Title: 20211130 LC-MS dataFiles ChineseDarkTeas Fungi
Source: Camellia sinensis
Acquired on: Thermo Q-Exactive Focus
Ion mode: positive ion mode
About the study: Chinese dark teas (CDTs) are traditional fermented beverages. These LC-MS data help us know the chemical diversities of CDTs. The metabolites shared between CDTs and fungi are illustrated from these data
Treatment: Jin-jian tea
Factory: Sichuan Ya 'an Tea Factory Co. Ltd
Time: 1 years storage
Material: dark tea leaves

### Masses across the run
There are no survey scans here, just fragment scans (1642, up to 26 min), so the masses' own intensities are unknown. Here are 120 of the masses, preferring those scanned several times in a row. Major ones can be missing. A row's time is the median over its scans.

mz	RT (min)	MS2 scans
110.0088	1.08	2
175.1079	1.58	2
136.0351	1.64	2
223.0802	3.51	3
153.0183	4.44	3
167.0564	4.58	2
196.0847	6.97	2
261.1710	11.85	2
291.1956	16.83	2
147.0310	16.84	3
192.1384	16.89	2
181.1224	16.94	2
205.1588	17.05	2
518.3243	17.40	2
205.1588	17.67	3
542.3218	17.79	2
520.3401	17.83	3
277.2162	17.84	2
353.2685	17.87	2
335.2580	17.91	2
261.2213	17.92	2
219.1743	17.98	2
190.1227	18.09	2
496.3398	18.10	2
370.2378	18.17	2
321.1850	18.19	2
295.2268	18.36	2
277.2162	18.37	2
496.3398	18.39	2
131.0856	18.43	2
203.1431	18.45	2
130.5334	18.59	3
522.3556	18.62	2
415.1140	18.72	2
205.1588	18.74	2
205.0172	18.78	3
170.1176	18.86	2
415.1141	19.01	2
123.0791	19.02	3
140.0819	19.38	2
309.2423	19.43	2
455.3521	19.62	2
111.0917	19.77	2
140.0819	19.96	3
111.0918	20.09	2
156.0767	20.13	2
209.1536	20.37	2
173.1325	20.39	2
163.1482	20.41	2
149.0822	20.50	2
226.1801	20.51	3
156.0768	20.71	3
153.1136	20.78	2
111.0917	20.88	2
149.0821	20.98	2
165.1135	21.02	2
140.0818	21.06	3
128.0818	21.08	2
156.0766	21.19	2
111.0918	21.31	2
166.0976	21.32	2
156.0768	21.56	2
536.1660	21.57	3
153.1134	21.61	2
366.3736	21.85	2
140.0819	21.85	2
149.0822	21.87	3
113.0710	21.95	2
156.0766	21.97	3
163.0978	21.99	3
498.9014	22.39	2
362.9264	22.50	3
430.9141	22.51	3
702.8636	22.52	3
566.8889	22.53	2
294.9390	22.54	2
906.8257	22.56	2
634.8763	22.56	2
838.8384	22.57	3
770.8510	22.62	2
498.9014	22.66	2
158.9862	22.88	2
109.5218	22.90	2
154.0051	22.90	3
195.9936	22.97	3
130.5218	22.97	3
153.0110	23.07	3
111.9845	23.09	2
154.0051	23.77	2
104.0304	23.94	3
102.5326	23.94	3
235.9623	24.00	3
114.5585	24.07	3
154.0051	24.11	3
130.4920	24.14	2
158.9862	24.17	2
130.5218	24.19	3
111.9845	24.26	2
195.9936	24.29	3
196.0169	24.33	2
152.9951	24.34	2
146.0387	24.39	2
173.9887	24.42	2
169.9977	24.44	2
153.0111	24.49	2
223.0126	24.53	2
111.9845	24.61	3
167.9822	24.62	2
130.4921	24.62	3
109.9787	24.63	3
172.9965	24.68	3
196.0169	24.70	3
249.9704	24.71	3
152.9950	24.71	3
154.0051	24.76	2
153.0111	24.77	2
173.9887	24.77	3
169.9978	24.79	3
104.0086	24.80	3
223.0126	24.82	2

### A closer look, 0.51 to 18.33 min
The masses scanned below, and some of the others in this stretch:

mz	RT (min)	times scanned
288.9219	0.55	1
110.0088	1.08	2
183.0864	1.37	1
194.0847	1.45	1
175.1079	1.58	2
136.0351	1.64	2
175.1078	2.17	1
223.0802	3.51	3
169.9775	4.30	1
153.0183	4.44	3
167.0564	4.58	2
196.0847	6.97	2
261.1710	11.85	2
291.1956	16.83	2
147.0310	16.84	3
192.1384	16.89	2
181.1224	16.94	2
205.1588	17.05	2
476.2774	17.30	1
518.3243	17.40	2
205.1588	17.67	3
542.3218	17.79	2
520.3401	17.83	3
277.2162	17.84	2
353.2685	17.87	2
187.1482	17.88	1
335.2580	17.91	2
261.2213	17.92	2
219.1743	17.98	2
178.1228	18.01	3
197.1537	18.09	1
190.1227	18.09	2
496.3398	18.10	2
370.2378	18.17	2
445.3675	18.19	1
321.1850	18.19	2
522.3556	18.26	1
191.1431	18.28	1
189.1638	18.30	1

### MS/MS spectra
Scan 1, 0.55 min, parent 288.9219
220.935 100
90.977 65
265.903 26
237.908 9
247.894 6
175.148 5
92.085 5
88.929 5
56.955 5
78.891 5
Likely inorganic or metal-containing ion.

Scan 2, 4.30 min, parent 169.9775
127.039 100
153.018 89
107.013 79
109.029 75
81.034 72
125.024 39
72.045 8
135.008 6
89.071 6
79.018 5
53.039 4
Not annotated.

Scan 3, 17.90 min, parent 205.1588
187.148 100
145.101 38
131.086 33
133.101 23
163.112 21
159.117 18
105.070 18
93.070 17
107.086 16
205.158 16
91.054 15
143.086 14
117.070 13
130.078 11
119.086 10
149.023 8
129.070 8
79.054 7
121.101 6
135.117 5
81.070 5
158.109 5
Composition C14H21O+; not identified further.
Structure candidates for C14H22O2 [M+H-H2O]+, most likely first:
1-[3-(2-hydroxy-2-methylpropyl)phenyl]-2-methylpropan-2-ol, CC(C)(O)Cc1cccc(CC(C)(C)O)c1, p=6%
1-[4-(2-hydroxy-2-methylpropyl)phenyl]-2-methylpropan-2-ol, CC(C)(O)Cc1ccc(CC(C)(C)O)cc1, p=4%
1-[4-(1-hydroxy-2-methylpropyl)phenyl]-2-methylpropan-1-ol, CC(C)C(O)c1ccc(C(O)C(C)C)cc1, p=3%
other, p=87%
Assigned peaks:
205.158 = C14H21O+ (precursor)
187.148 = C14H19+ (loss of H2O)
163.112 = C11H15O+ (loss of C3H6)
159.117 = C12H15+ (loss of C2H6O)
145.101 = C11H13+ (loss of C3H8O)
143.086 = C11H11+
135.117 = C10H15+ (loss of C4H6O)
133.101 = C10H13+ (loss of C4H8O)
131.086 = C10H11+ (loss of C4H10O)
130.078 = C10H10+•
121.101 = C9H13+ (loss of C5H8O)
119.086 = C9H11+ (loss of C5H10O)
117.070 = C9H9+ (loss of C5H12O)
107.086 = C8H11+ (loss of C6H10O)
105.070 = C8H9+
93.070 = C7H9+
91.054 = C7H7+
81.070 = C6H9+
79.054 = C6H7+

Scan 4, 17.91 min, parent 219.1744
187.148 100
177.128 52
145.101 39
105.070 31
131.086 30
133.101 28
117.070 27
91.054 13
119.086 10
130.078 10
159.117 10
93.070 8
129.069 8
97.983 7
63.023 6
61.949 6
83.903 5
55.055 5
Composition C15H23O+; not identified further.
Assigned peaks:
187.148 = C14H19+ (loss of CH4O)
177.128 = C12H17O+ (loss of C3H6)
159.117 = C12H15+ (loss of C3H8O)
145.101 = C11H13+ (loss of C4H10O)
133.101 = C10H13+ (loss of C5H10O)
131.086 = C10H11+ (loss of C5H12O)
119.086 = C9H11+
117.070 = C9H9+
105.070 = C8H9+
93.070 = C7H9+
91.054 = C7H7+
63.023 = C5H3+
55.055 = C4H7+

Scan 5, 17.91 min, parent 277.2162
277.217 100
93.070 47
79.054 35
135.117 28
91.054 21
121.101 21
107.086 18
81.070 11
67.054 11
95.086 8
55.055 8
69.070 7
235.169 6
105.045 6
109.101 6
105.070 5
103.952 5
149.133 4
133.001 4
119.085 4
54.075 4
Composition C18H29O2+; not identified further. Class: Fatty Acyls.
Assigned peaks:
277.217 = C18H29O2+ (precursor)
235.169 = C15H23O2+ (loss of C3H6)
149.133 = C11H17+
135.117 = C10H15+
121.101 = C9H13+
119.085 = C9H11+
109.101 = C8H13+
107.086 = C8H11+
105.070 = C8H9+
95.086 = C7H11+
93.070 = C7H9+
91.054 = C7H7+
81.070 = C6H9+
79.054 = C6H7+
69.070 = C5H9+
67.054 = C5H7+
55.055 = C4H7+

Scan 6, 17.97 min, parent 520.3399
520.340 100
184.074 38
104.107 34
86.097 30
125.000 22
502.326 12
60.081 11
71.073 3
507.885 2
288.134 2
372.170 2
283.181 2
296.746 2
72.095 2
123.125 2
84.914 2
LPC 18:2, C26H50NO7P, [M+H]+; lysophosphatidylcholine by its class-specific fragments.
Assigned peaks:
520.340 = C26H51NO7P+ (precursor)
184.074 = C5H15NO4P+
125.000 = C2H6O4P+
104.107 = C5H14NO+
86.097 = C5H12N+
60.081 = C3H10N+

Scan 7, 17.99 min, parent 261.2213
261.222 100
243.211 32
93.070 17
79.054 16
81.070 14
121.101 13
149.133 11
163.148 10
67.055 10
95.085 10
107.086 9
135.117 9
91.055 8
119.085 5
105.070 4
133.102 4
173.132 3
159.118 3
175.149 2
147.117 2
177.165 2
Composition C18H29O+; not identified further.
Assigned peaks:
261.222 = C18H29O+ (precursor)
243.211 = C18H27+ (loss of H2O)
177.165 = C13H21+ (loss of C5H8O)
175.149 = C13H19+ (loss of C5H10O)
163.148 = C12H19+ (loss of C6H10O)
159.118 = C12H15+
149.133 = C11H17+
147.117 = C11H15+
135.117 = C10H15+
133.102 = C10H13+
121.101 = C9H13+
119.085 = C9H11+
107.086 = C8H11+
105.070 = C8H9+
95.085 = C7H11+
93.070 = C7H9+
91.055 = C7H7+
81.070 = C6H9+
79.054 = C6H7+
67.055 = C5H7+

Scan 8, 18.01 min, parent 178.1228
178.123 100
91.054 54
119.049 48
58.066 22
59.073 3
Composition C11H16NO+; not identified further.
Structure candidates for C11H16NO [M]+, most likely first:
(3-formylphenyl)methyl-trimethylazanium, C[N+](C)(C)Cc1cccc(C=O)c1, p=34%
(2-formylphenyl)methyl-trimethylazanium, C[N+](C)(C)Cc1ccccc1C=O, p=27%
trimethyl(phenacyl)azanium, C[N+](C)(C)CC(=O)c1ccccc1, p=16%
(4-formylphenyl)methyl-trimethylazanium, C[N+](C)(C)Cc1ccc(C=O)cc1, p=4%
other, p=19%
Assigned peaks:
178.123 = C11H16NO+ (precursor)
119.049 = C8H7O+ (loss of C3H9N)
91.054 = C7H7+ (loss of C4H9NO)
58.066 = C3H8N+

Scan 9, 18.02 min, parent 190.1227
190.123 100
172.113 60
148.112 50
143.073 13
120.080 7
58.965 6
Likely formula C12H15NO ([M+H]+, ion C12H16NO+).
Assigned peaks:
190.123 = C12H16NO+ (precursor)
172.113 = C12H14N+ (loss of H2O)
148.112 = C10H14N+ (loss of C2H2O)
143.073 = C10H9N+•
120.080 = C8H10N+ (loss of C4H6O)

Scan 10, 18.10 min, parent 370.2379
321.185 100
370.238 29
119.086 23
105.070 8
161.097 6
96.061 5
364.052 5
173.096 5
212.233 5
Composition C23H32NO3+; not identified further.
Assigned peaks:
370.238 = C23H32NO3+ (precursor)
321.185 = C22H25O2+
173.096 = C12H13O+
161.097 = C11H13O+
119.086 = C9H11+
105.070 = C8H9+

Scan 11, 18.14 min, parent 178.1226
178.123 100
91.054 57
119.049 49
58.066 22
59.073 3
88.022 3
Composition C11H16NO+; not identified further.
Structure candidates for C11H16NO [M]+, most likely first:
(3-formylphenyl)methyl-trimethylazanium, C[N+](C)(C)Cc1cccc(C=O)c1, p=34%
(2-formylphenyl)methyl-trimethylazanium, C[N+](C)(C)Cc1ccccc1C=O, p=27%
trimethyl(phenacyl)azanium, C[N+](C)(C)CC(=O)c1ccccc1, p=16%
(4-formylphenyl)methyl-trimethylazanium, C[N+](C)(C)Cc1ccc(C=O)cc1, p=4%
other, p=19%
Assigned peaks:
178.123 = C11H16NO+ (precursor)
119.049 = C8H7O+ (loss of C3H9N)
91.054 = C7H7+ (loss of C4H9NO)
58.066 = C3H8N+

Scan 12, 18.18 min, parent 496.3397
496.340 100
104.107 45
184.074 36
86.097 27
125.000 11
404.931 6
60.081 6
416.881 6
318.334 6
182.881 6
Lipid: LPC 16:0 (C24H50NO7P, [M+H]+).
Assigned peaks:
496.340 = C24H51NO7P+ (precursor)
184.074 = C5H15NO4P+
125.000 = C2H6O4P+
104.107 = C5H14NO+
86.097 = C5H12N+
60.081 = C3H10N+

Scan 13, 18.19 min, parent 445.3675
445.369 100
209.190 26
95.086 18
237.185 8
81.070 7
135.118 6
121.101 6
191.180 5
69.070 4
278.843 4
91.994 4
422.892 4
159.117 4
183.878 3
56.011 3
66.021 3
Ion formula probably C29H49O3+. Class: Steroids and steroid derivatives.
Structure candidates for C29H48O3 [M+H]+, most likely first:
19-Hydroxycholest-5-en-3-yl acetate, CC(=O)OC1CCC2(CO)C(=CCC3C2CCC2(C)C(C(C)CCCC(C)C)CCC32)C1, p=13%
CC(=O)OC1CC2(C)C(CCC3C2CCC2(C)C(C(C)CCCC(C)C)CCC32)CC1=O, p=8%
CC(C)CCCC(C)C1CCC2C3CCC4CC5(CC(=O)C4(C)C3CCC12C)OCCO5, p=5%
CC(C)CCCC(C)C1CCC2C3CC=C4CC(OCC(=O)O)CCC4(C)C3CCC12C, p=4%
other, p=70%
Assigned peaks:
445.369 = C29H49O3+ (precursor)
237.185 = C15H25O2+
209.190 = C14H25O+
191.180 = C14H23+
159.117 = C12H15+
135.118 = C10H15+
121.101 = C9H13+
95.086 = C7H11+
81.070 = C6H9+
69.070 = C5H9+

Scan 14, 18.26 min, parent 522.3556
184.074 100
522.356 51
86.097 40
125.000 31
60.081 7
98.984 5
lysophosphatidylcholine; LPC 18:1; C26H52NO7P; [M+H]+.
Assigned peaks:
522.356 = C26H53NO7P+ (precursor)
184.074 = C5H15NO4P+
125.000 = C2H6O4P+
98.984 = H4O4P+
86.097 = C5H12N+
60.081 = C3H10N+

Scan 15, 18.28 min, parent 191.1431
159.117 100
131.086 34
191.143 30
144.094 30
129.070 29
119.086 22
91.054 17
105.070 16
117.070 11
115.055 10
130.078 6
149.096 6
Composition C13H19O+; not identified further. Class: Benzene and substituted derivatives.
Assigned peaks:
191.143 = C13H19O+ (precursor)
159.117 = C12H15+ (loss of CH4O)
149.096 = C10H13O+ (loss of C3H6)
144.094 = C11H12+•
131.086 = C10H11+ (loss of C3H8O)
129.070 = C10H9+
119.086 = C9H11+ (loss of C4H8O)
117.070 = C9H9+ (loss of C4H10O)
105.070 = C8H9+ (loss of C5H10O)
91.054 = C7H7+

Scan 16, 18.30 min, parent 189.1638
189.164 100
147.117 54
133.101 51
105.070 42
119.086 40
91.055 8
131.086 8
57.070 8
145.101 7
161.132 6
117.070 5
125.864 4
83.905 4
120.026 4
Composition C14H21+; not identified further.
Assigned peaks:
189.164 = C14H21+ (precursor)
161.132 = C12H17+ (loss of C2H4)
147.117 = C11H15+ (loss of C3H6)
145.101 = C11H13+ (loss of C3H8)
133.101 = C10H13+ (loss of C4H8)
131.086 = C10H11+ (loss of C4H10)
119.086 = C9H11+ (loss of C5H10)
117.070 = C9H9+ (loss of C5H12)
105.070 = C8H9+ (loss of C6H12)
91.055 = C7H7+ (loss of C7H14)
57.070 = C4H9+

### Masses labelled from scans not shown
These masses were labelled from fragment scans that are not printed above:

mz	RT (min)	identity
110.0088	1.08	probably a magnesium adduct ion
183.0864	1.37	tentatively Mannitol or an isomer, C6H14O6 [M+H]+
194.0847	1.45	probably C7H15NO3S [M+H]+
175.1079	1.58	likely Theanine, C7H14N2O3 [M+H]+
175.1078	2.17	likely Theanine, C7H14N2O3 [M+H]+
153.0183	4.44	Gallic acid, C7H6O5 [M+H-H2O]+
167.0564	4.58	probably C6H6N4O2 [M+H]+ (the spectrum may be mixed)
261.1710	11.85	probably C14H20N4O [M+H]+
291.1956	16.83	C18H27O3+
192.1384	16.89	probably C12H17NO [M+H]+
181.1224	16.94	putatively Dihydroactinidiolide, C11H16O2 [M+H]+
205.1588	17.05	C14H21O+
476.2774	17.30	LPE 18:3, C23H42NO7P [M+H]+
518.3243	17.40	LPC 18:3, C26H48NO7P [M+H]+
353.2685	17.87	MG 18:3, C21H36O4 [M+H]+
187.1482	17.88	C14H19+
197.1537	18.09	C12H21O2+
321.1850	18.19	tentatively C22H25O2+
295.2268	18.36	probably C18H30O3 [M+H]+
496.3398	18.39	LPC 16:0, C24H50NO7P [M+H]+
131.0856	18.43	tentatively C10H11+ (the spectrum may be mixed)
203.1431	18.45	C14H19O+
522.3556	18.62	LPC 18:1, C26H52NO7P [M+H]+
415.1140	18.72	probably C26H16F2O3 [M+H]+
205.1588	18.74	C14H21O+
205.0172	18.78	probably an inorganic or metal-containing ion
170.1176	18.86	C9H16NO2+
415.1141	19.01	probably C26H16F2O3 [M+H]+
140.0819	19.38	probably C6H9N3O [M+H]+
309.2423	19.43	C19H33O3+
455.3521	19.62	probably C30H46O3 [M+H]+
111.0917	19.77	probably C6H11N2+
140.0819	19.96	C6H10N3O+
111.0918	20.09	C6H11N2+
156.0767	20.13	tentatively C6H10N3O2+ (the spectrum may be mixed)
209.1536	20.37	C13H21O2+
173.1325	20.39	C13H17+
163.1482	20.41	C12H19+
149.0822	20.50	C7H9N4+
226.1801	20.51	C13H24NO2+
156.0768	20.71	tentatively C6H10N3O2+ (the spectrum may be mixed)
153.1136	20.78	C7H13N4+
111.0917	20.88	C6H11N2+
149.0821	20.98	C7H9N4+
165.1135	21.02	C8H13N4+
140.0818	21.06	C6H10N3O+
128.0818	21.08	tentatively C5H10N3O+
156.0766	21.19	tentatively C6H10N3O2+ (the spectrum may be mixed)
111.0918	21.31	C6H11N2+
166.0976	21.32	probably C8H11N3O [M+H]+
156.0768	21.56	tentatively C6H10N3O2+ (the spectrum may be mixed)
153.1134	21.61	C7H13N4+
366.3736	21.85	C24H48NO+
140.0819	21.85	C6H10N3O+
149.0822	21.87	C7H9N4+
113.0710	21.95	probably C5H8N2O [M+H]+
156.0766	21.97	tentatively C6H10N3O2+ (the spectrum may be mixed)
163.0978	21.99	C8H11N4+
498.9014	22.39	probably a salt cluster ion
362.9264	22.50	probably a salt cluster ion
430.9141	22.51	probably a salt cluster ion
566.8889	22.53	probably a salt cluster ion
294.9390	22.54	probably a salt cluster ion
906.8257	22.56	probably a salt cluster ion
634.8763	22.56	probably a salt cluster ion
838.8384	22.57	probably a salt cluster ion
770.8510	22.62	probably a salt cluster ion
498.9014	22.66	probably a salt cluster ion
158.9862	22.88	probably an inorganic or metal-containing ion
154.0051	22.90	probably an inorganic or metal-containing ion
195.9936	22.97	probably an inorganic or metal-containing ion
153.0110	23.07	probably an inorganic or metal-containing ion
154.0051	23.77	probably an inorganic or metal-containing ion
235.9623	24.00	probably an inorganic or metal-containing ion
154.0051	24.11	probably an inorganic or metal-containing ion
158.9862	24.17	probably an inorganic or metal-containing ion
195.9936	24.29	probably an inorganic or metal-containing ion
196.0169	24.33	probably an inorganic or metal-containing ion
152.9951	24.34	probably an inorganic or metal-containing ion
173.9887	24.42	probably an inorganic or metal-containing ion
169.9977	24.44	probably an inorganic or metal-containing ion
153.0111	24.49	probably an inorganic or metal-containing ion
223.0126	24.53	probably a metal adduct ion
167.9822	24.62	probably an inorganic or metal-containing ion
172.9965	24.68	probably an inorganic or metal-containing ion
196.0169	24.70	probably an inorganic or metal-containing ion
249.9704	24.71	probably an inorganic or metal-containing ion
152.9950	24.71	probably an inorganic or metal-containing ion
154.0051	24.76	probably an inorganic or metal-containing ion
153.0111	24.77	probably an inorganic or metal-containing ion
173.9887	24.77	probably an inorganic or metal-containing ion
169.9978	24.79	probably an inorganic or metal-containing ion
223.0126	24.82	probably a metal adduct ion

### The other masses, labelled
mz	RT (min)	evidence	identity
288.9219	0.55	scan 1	probably an inorganic or metal-containing ion
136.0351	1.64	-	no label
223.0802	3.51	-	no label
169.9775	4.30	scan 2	no label
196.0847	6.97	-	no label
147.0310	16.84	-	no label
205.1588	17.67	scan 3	C14H21O+
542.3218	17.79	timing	probably [M+Na]+ of the molecule that gives 520.3401 (LPC 18:2)
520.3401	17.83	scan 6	LPC 18:2, C26H50NO7P [M+H]+
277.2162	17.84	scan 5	C18H29O2+
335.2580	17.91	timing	probably [M+H-H2O]+ of the molecule that gives 353.2685 (MG 18:3)
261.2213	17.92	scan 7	C18H29O+
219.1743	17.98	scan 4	C15H23O+
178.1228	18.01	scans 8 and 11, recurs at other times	C11H16NO+ (perhaps background, or a peak's tail)
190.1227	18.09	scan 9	probably C12H15NO [M+H]+
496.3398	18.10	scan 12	LPC 16:0, C24H50NO7P [M+H]+
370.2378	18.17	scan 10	C23H32NO3+
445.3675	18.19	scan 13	tentatively C29H49O3+
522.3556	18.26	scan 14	LPC 18:1, C26H52NO7P [M+H]+
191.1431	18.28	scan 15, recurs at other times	C13H19O+ (perhaps background, or a peak's tail)
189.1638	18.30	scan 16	C14H21+
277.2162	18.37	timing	probably [M+H-H2O]+ of the molecule that gives 295.2268 (C18H30O3)
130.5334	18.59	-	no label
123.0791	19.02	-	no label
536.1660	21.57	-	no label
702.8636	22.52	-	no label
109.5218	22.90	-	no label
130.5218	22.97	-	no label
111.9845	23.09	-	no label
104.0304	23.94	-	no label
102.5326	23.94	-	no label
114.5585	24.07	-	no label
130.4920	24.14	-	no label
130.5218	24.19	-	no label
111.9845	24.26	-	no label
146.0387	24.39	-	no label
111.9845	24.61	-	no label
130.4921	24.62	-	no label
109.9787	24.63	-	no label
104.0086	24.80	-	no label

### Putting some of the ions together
- At 17.83 min, 2 masses probably come from one molecule, LPC 18:2 (C26H50NO7P): 520.3401 [M+H]+ and 542.3218 [M+Na]+.
- At 17.87 min, 2 masses probably come from one molecule, MG 18:3 (C21H36O4): 353.2685 [M+H]+ and 335.2580 [M+H-H2O]+.
- At 18.36 min, 2 masses probably come from one molecule, C18H30O3: 295.2268 [M+H]+ and 277.2162 [M+H-H2O]+.